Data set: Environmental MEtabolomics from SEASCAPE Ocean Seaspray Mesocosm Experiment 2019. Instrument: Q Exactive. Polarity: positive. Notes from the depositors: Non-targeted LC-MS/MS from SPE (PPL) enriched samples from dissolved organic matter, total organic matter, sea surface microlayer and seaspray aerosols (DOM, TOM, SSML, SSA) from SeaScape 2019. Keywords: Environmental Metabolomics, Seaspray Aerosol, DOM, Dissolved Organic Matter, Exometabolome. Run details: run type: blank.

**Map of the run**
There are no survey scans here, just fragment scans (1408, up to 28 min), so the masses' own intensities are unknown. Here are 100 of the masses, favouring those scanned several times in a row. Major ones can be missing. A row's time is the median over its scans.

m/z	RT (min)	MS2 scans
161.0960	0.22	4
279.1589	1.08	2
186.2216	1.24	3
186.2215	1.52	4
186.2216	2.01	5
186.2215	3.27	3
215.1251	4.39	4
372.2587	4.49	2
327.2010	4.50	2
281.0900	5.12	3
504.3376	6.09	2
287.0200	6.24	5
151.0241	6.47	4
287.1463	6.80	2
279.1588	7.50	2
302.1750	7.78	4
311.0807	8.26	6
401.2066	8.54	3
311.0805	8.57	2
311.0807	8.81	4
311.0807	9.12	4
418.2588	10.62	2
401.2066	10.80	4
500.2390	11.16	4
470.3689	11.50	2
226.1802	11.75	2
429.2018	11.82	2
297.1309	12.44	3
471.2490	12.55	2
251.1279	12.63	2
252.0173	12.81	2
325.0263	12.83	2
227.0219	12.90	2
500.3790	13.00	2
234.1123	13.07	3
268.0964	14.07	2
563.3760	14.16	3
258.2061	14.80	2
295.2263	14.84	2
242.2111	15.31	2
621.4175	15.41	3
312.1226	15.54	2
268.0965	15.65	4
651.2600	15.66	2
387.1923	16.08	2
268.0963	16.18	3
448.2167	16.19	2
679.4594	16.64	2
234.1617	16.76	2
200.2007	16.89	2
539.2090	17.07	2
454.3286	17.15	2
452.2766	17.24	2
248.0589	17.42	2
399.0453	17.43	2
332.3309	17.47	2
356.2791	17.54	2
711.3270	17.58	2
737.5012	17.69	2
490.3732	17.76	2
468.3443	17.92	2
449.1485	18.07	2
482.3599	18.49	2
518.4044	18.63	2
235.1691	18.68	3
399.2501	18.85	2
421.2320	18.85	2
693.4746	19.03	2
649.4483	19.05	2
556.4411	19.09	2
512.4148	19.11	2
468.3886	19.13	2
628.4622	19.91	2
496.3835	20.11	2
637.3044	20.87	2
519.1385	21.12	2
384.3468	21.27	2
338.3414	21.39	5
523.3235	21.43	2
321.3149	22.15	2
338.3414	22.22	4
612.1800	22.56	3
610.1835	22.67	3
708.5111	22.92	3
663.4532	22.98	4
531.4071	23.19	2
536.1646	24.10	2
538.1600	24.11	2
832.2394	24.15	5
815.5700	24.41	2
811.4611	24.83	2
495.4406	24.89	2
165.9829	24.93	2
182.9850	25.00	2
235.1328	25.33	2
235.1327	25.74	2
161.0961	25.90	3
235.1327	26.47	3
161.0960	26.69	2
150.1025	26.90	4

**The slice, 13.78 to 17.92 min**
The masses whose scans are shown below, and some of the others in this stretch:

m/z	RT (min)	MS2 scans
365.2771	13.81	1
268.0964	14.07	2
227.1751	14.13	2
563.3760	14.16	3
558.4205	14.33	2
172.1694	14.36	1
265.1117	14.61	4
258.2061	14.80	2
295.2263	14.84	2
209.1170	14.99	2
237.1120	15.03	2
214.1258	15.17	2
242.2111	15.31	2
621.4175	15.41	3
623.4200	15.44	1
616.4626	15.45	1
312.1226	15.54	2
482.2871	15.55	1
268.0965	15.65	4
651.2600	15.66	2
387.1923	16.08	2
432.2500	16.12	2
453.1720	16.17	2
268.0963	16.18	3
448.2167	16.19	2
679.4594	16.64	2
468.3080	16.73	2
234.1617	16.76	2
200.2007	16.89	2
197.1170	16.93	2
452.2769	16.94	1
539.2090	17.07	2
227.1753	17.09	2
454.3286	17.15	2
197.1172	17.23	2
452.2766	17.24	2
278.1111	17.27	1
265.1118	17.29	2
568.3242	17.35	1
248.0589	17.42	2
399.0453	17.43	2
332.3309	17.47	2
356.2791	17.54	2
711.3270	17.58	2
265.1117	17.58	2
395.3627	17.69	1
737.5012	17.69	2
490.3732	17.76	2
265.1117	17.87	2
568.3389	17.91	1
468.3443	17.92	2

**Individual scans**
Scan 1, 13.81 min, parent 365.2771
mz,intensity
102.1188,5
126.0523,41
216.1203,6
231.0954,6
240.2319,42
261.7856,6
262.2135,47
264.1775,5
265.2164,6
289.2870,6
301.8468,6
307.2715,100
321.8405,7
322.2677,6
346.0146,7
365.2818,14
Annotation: Lauramidopropyl betaine, CCCCCCCCCCCC(=O)NCCC[N+](C)(C)CC(=O)[O-] or a close isomer (C19H38N2O3, [M+Na]+). Estimated probability 0.92.
Annotated peaks: 307.2715: C17H36N2NaO+ loss of C2H2O2; 265.2164: C17H29O2+; 262.2135: C15H29NNaO+; 240.2319: C15H30NO+; 126.0523: C4H9NNaO2+

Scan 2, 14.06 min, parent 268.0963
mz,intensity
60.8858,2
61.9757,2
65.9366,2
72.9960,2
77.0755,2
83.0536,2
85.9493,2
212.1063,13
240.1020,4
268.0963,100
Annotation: Ion formula C16H14NO3+; adduct and structure open. Estimated probability 0.98.
Annotated peaks: 268.0963: C16H14NO3+ (precursor); 240.1020: C15H14NO2+ loss of CO; 212.1063: C14H14NO+ loss of C2O2

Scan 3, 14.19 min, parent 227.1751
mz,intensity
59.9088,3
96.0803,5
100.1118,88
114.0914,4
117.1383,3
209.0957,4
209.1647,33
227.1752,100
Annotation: Ion formula C12H23N2O2+; adduct and structure open. Estimated probability 1.00.
Annotated peaks: 227.1752: C12H23N2O2+ (precursor); 209.1647: C12H21N2O+ loss of H2O; 114.0914: C6H12NO+; 100.1118: C6H14N+; 96.0803: C6H10N+

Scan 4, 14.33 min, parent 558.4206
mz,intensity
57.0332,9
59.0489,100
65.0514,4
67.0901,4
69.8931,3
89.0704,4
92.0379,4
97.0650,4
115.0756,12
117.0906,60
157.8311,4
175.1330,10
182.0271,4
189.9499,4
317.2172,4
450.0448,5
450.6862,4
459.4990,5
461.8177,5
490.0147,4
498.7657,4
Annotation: C27H56O10, seen as [M+NH4]+; assigned to PPG (9), CC(O)COC(C)COC(C)COC(C)COC(C)COC(C)COC(C)COC(C)COC(C)CO. Estimated probability 0.95. Likely class: Organooxygen compounds.
Possible structures for C27H56O10 [M+NH4]+ (probability): 0.95 PPG (9), CC(O)COC(C)COC(C)COC(C)COC(C)COC(C)COC(C)COC(C)COC(C)CO; 0.05 something else
Annotated peaks: 175.1330: C9H19O3+; 117.0906: C6H13O2+; 115.0756: C6H11O2+; 59.0489: C3H7O+; 57.0332: C3H5O+

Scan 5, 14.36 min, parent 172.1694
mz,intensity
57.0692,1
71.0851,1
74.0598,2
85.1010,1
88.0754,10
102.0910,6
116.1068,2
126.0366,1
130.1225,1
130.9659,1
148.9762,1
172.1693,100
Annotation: C10H22NO+; most likely C10H21NO as [M+H]+. No structure assigned. Estimated probability 0.96.
Possible structures for C10H21NO [M+H]+ (probability): 0.12 Decanamide, CCCCCCCCCC(N)=O; 0.07 N,N-Dimethyloctanamide, CCCCCCCC(=O)N(C)C; 0.81 something else
Annotated peaks: 172.1693: C10H22NO+ (precursor); 130.1225: C7H16NO+ loss of C3H6; 116.1068: C6H14NO+ loss of C4H8; 102.0910: C5H12NO+ loss of C5H10; 88.0754: C4H10NO+ loss of C6H12; 85.1010: C6H13+ loss of C4H9NO; 74.0598: C3H8NO+ loss of C7H14; 71.0851: C5H11+; 57.0692: C4H9+

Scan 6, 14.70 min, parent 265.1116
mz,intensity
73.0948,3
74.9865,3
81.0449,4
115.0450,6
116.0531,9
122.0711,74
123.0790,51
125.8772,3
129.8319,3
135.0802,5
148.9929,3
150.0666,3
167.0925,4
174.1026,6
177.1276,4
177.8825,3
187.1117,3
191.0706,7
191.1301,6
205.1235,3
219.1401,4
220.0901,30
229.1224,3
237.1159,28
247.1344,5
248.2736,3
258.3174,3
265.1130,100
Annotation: Ranked ion formulas (unconfirmed): C12H17N4OS+, score 0.82. Under C12H17N4OS+: peaks explained: 237.1159 C11H17N4S+, 220.0901 C11H14N3S+, 174.1026 C10H12N3+, 167.0925 C7H11N4O+, 150.0666 C7H8N3O+, 135.0802 C9H11O+, 122.0711 C6H8N3+, 116.0531 C5H10NS+, 81.0449 C4H5N2+. Neutral losses: CO to 237.1159, CH3NO to 220.0901.

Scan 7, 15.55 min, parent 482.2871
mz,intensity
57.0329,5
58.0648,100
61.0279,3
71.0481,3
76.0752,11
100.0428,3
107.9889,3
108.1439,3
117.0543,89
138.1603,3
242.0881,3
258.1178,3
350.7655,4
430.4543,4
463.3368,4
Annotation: C22H45NO8P+; most likely C22H44NO8P as [M+H]+. No structure assigned. Estimated probability 0.90. Likely class: Glycerophospholipids.
Annotated peaks: 117.0543: C5H9O3+; 76.0752: C3H10NO+; 58.0648: C3H8N+; 57.0329: C3H5O+

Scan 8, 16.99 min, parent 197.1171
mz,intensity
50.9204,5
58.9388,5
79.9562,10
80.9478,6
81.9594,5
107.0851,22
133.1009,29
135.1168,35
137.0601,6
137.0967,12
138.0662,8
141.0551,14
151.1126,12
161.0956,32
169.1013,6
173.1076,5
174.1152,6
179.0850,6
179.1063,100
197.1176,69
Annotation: Tentatively Loliolide, CC1(C)CC(O)CC2(C)OC(=O)C=C12 or a related isomer (C11H16O3, [M+H]+). Estimated probability 0.52.
Possible structures for C11H16O3 [M+H]+ (probability): 0.40 Loliolide, CC1(C)CC(O)CC2(C)OC(=O)C=C12; 0.60 something else
Annotated peaks: 197.1176: C11H17O3+ (precursor); 179.1063: C11H15O2+ loss of H2O; 161.0956: C11H13O+ loss of 2 H2O; 141.0551: C7H9O3+ loss of C4H8; 137.0967: C9H13O+ loss of C2H4O2; 137.0601: C8H9O2+ loss of C3H8O; 135.1168: C10H15+ loss of CH2O3; 133.1009: C10H13+ loss of CH2O2 + H2O; 107.0851: C8H11+ loss of C3H6O3

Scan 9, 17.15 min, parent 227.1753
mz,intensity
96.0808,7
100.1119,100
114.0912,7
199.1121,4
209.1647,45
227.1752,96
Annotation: Ion formula C12H23N2O2+; adduct and structure open. Estimated probability 1.00.
Annotated peaks: 227.1752: C12H23N2O2+ (precursor); 209.1647: C12H21N2O+ loss of H2O; 114.0912: C6H12NO+; 100.1119: C6H14N+; 96.0808: C6H10N+

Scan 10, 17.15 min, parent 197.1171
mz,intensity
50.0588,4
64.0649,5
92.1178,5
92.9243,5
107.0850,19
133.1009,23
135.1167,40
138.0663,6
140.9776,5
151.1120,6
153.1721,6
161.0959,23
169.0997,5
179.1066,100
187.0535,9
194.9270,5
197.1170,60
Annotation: C11H16O3, [M+H]+: Loliolide or an isomer (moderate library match). CC1(C)CC(O)CC2(C)OC(=O)C=C12. Class: Organoheterocyclic compounds / Benzofurans.
Annotated peaks: 197.1170: C11H17O3+ (precursor); 179.1066: C11H15O2+ loss of H2O; 161.0959: C11H13O+ loss of 2 H2O; 151.1120: C10H15O+ loss of CH2O2; 135.1167: C10H15+ loss of CH2O3; 133.1009: C10H13+ loss of CH2O2 + H2O; 107.0850: C8H11+ loss of C3H6O3

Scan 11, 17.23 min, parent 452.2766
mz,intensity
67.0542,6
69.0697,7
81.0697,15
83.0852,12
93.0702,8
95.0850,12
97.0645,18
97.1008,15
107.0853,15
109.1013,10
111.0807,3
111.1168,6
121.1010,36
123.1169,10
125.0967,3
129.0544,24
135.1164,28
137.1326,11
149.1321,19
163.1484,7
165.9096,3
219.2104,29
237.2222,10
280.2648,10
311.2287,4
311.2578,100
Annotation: lysophosphatidylethanolamine; LPE 16:1; C21H42NO7P; [M+H]+. Double-bond position and branching are not determined.
Annotated peaks: 311.2578: C19H35O3+; 219.2104: C16H27+; 163.1484: C12H19+; 149.1321: C11H17+; 137.1326: C10H17+; 135.1164: C10H15+; 129.0544: C6H9O3+; 123.1169: C9H15+; 121.1010: C9H13+; 111.1168: C8H15+; 109.1013: C8H13+; 107.0853: C8H11+; 97.1008: C7H13+; 97.0645: C6H9O+; 95.0850: C7H11+; 93.0702: C7H9+; 83.0852: C6H11+; 81.0697: C6H9+; 69.0697: C5H9+; 67.0542: C5H7+

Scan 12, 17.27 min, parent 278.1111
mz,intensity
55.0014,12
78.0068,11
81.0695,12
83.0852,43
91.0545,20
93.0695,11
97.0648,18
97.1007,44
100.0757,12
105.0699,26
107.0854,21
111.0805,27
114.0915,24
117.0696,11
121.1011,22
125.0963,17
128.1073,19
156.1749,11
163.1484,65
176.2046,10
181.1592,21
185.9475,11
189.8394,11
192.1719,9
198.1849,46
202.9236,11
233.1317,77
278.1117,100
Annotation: Best ion formula, uncertain: C12H25BrNO+. A better scan would help confirm this. Estimated probability 0.69.
Possible structures for C12H24BrNO [M+H]+ (probability): 0.24 12-bromododecanamide, NC(=O)CCCCCCCCCCCBr; 0.76 something else
Annotated peaks: 278.1117: C12H25BrNO+ (precursor); 198.1849: C12H24NO+ loss of HBr; 156.1749: C10H22N+; 128.1073: C7H14NO+; 125.0963: C8H13O+; 121.1011: C9H13+; 114.0915: C6H12NO+; 111.0805: C7H11O+; 107.0854: C8H11+; 100.0757: C5H10NO+; 97.1007: C7H13+; 97.0648: C6H9O+; 93.0695: C7H9+; 83.0852: C6H11+; 81.0695: C6H9+

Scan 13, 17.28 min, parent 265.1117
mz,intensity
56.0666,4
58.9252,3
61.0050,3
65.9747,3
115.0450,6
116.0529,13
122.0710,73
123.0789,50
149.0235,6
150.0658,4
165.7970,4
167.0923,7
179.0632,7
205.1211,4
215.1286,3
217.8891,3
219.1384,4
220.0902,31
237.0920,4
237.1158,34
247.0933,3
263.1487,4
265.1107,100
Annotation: Ion formula C12H17N4OS+; adduct and structure open. Estimated probability 0.93.
Annotated peaks: 265.1107: C12H17N4OS+ (precursor); 237.1158: C11H17N4S+ loss of CO; 220.0902: C11H14N3S+ loss of CH3NO; 215.1286: C12H15N4+ loss of H2OS; 179.0632: C9H11N2S+ loss of C3H6N2O; 167.0923: C7H11N4O+ loss of C5H6S; 150.0658: C7H8N3O+; 123.0789: C6H9N3+•; 122.0710: C6H8N3+; 116.0529: C5H10NS+

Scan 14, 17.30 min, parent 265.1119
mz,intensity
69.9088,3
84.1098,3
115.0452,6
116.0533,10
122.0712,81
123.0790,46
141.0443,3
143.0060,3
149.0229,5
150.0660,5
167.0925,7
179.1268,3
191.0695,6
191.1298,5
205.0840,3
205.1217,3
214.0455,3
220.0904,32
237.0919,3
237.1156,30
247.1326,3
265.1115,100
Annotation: Ion formula C12H17N4OS+; adduct and structure open. Estimated probability 0.93.
Annotated peaks: 265.1115: C12H17N4OS+ (precursor); 237.1156: C11H17N4S+ loss of CO; 220.0904: C11H14N3S+ loss of CH3NO; 167.0925: C7H11N4O+ loss of C5H6S; 150.0660: C7H8N3O+; 123.0790: C6H9N3+•; 122.0712: C6H8N3+; 116.0533: C5H10NS+

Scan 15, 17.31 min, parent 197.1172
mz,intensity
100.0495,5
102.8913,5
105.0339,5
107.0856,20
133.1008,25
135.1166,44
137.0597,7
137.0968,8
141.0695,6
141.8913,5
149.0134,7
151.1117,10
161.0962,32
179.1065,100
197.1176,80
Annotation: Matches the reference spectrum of Loliolide. Formula C11H16O3, ion [M+H]+, structure CC1(C)CC(O)CC2(C)OC(=O)C=C12.
Annotated peaks: 197.1176: C11H17O3+ (precursor); 179.1065: C11H15O2+ loss of H2O; 161.0962: C11H13O+ loss of 2 H2O; 151.1117: C10H15O+ loss of CH2O2; 137.0968: C9H13O+ loss of C2H4O2; 137.0597: C8H9O2+ loss of C3H8O; 135.1166: C10H15+ loss of CH2O3; 133.1008: C10H13+ loss of CH2O2 + H2O; 107.0856: C8H11+ loss of C3H6O3

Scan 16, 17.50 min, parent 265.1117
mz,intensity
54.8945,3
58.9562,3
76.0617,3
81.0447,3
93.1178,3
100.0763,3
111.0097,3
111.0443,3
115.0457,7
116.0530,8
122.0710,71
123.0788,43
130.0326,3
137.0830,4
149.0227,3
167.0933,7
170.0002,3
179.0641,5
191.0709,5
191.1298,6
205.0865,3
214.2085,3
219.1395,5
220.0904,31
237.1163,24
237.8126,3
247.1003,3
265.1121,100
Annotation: Ion formula C12H17N4OS+; adduct and structure open. Estimated probability 0.93.
Annotated peaks: 265.1121: C12H17N4OS+ (precursor); 247.1003: C12H15N4S+ loss of H2O; 237.1163: C11H17N4S+ loss of CO; 220.0904: C11H14N3S+ loss of CH3NO; 179.0641: C9H11N2S+ loss of C3H6N2O; 167.0933: C7H11N4O+ loss of C5H6S; 130.0326: C5H8NOS+; 123.0788: C6H9N3+•; 122.0710: C6H8N3+; 116.0530: C5H10NS+

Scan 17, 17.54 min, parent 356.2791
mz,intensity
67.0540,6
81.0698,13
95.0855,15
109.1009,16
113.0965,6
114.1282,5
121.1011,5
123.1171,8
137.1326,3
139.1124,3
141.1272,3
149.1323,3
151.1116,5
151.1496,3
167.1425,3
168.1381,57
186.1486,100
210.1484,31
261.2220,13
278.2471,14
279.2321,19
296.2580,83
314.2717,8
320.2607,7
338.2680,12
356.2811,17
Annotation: Ion formula C20H38NO4+; adduct and structure open. Estimated probability 0.98.
Annotated peaks: 356.2811: C20H38NO4+ (precursor); 338.2680: C20H36NO3+ loss of H2O; 296.2580: C18H34NO2+ loss of C2H4O2; 279.2321: C18H31O2+ loss of C2H7NO2; 278.2471: C18H32NO+ loss of C2H6O3; 210.1484: C12H20NO2+; 186.1486: C10H20NO2+; 168.1381: C10H18NO+; 151.1116: C10H15O+; 123.1171: C9H15+; 121.1011: C9H13+; 114.1282: C7H16N+; 113.0965: C7H13O+; 109.1009: C8H13+; 95.0855: C7H11+; 81.0698: C6H9+; 67.0540: C5H7+

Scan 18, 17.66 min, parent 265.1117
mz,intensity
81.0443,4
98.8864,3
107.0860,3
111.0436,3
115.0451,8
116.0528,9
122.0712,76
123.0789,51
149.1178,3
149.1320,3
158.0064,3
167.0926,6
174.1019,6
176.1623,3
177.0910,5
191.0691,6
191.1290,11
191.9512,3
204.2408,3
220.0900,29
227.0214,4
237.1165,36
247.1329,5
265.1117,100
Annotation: Ion formula C12H17N4OS+; adduct and structure open. Estimated probability 0.93.
Annotated peaks: 265.1117: C12H17N4OS+ (precursor); 237.1165: C11H17N4S+ loss of CO; 220.0900: C11H14N3S+ loss of CH3NO; 191.1290: C10H15N4+ loss of C2H2OS; 174.1019: C10H12N3+ loss of C2H5NOS; 167.0926: C7H11N4O+ loss of C5H6S; 123.0789: C6H9N3+•; 122.0712: C6H8N3+; 116.0528: C5H10NS+; 107.0860: C8H11+; 81.0443: C4H5N2+

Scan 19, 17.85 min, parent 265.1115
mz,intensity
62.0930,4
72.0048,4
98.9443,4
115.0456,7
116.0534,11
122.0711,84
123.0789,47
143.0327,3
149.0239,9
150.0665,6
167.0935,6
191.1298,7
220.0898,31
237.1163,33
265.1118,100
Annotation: Ion formula C12H17N4OS+; adduct and structure open. Estimated probability 0.93.
Annotated peaks: 265.1118: C12H17N4OS+ (precursor); 237.1163: C11H17N4S+ loss of CO; 220.0898: C11H14N3S+ loss of CH3NO; 167.0935: C7H11N4O+ loss of C5H6S; 150.0665: C7H8N3O+; 123.0789: C6H9N3+•; 122.0711: C6H8N3+; 116.0534: C5H10NS+

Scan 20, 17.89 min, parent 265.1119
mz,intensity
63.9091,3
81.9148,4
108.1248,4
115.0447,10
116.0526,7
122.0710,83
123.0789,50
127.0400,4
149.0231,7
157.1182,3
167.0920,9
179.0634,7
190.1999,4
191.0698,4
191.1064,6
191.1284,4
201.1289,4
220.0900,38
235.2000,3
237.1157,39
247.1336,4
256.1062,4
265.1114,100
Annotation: Ion formula C12H17N4OS+; adduct and structure open. Estimated probability 0.93.
Annotated peaks: 265.1114: C12H17N4OS+ (precursor); 237.1157: C11H17N4S+ loss of CO; 220.0900: C11H14N3S+ loss of CH3NO; 191.1284: C10H15N4+ loss of C2H2OS; 179.0634: C9H11N2S+ loss of C3H6N2O; 167.0920: C7H11N4O+ loss of C5H6S; 123.0789: C6H9N3+•; 122.0710: C6H8N3+; 116.0526: C5H10NS+

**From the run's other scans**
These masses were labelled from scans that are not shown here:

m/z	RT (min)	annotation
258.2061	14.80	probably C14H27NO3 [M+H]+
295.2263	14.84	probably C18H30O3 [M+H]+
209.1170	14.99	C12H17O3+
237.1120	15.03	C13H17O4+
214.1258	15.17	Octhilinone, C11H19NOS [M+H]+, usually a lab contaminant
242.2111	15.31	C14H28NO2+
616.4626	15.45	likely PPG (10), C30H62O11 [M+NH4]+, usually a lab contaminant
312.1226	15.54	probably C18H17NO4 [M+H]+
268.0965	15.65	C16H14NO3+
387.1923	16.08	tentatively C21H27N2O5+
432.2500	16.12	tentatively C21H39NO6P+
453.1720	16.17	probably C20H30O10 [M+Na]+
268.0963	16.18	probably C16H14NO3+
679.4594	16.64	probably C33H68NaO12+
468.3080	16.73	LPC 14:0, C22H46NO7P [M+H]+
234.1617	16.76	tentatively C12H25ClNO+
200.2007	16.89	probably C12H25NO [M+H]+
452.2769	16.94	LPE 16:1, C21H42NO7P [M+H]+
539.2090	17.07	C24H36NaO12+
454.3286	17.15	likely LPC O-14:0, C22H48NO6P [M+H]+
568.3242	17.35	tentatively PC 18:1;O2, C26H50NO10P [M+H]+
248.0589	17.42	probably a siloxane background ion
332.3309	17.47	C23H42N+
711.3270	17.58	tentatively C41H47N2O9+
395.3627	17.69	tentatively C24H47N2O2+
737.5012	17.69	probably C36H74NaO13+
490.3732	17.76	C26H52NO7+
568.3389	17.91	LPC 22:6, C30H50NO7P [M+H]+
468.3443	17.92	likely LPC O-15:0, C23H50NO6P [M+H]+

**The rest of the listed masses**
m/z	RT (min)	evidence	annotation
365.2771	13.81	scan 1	Lauramidopropyl betaine or an isomer, C19H38N2O3 [M+Na]+, usually a lab contaminant
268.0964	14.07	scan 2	C16H14NO3+
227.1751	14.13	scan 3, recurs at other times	C12H23N2O2+ (perhaps background, or a peak's tail)
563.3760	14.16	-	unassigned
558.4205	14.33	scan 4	PPG (9), C27H56O10 [M+NH4]+, usually a lab contaminant
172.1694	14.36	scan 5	probably C10H21NO [M+H]+
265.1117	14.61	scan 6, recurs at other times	unassigned (perhaps background, or a peak's tail)
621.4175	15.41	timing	probably [M+Na]+ of the molecule that gives 616.4626 (likely PPG (10)), usually a lab contaminant
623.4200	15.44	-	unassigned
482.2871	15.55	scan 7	probably C22H44NO8P [M+H]+
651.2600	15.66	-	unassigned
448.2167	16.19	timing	probably [M+NH4]+ of the molecule that gives 453.1720 (C20H30O10)
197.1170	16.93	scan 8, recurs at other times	tentatively Loliolide or an isomer, C11H16O3 [M+H]+ (perhaps background, or a peak's tail)
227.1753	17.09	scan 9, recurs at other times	C12H23N2O2+ (perhaps background, or a peak's tail)
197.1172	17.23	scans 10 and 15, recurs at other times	putatively Loliolide, C11H16O3 [M+H]+ (perhaps background, or a peak's tail)
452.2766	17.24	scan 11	LPE 16:1, C21H42NO7P [M+H]+
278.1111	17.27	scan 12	tentatively C12H25BrNO+
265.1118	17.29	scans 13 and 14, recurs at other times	C12H17N4OS+ (perhaps background, or a peak's tail)
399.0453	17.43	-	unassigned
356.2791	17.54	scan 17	C20H38NO4+
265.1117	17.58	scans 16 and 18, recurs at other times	C12H17N4OS+ (perhaps background, or a peak's tail)
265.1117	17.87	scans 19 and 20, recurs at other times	C12H17N4OS+ (perhaps background, or a peak's tail)

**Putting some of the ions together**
- At 15.45 min, 2 masses probably come from one molecule, likely PPG (10) (C30H62O11), usually a lab contaminant: 616.4626 [M+NH4]+ and 621.4175 [M+Na]+.
- At 16.17 min, 2 masses probably come from one molecule, C20H30O10: 453.1720 [M+Na]+ and 448.2167 [M+NH4]+.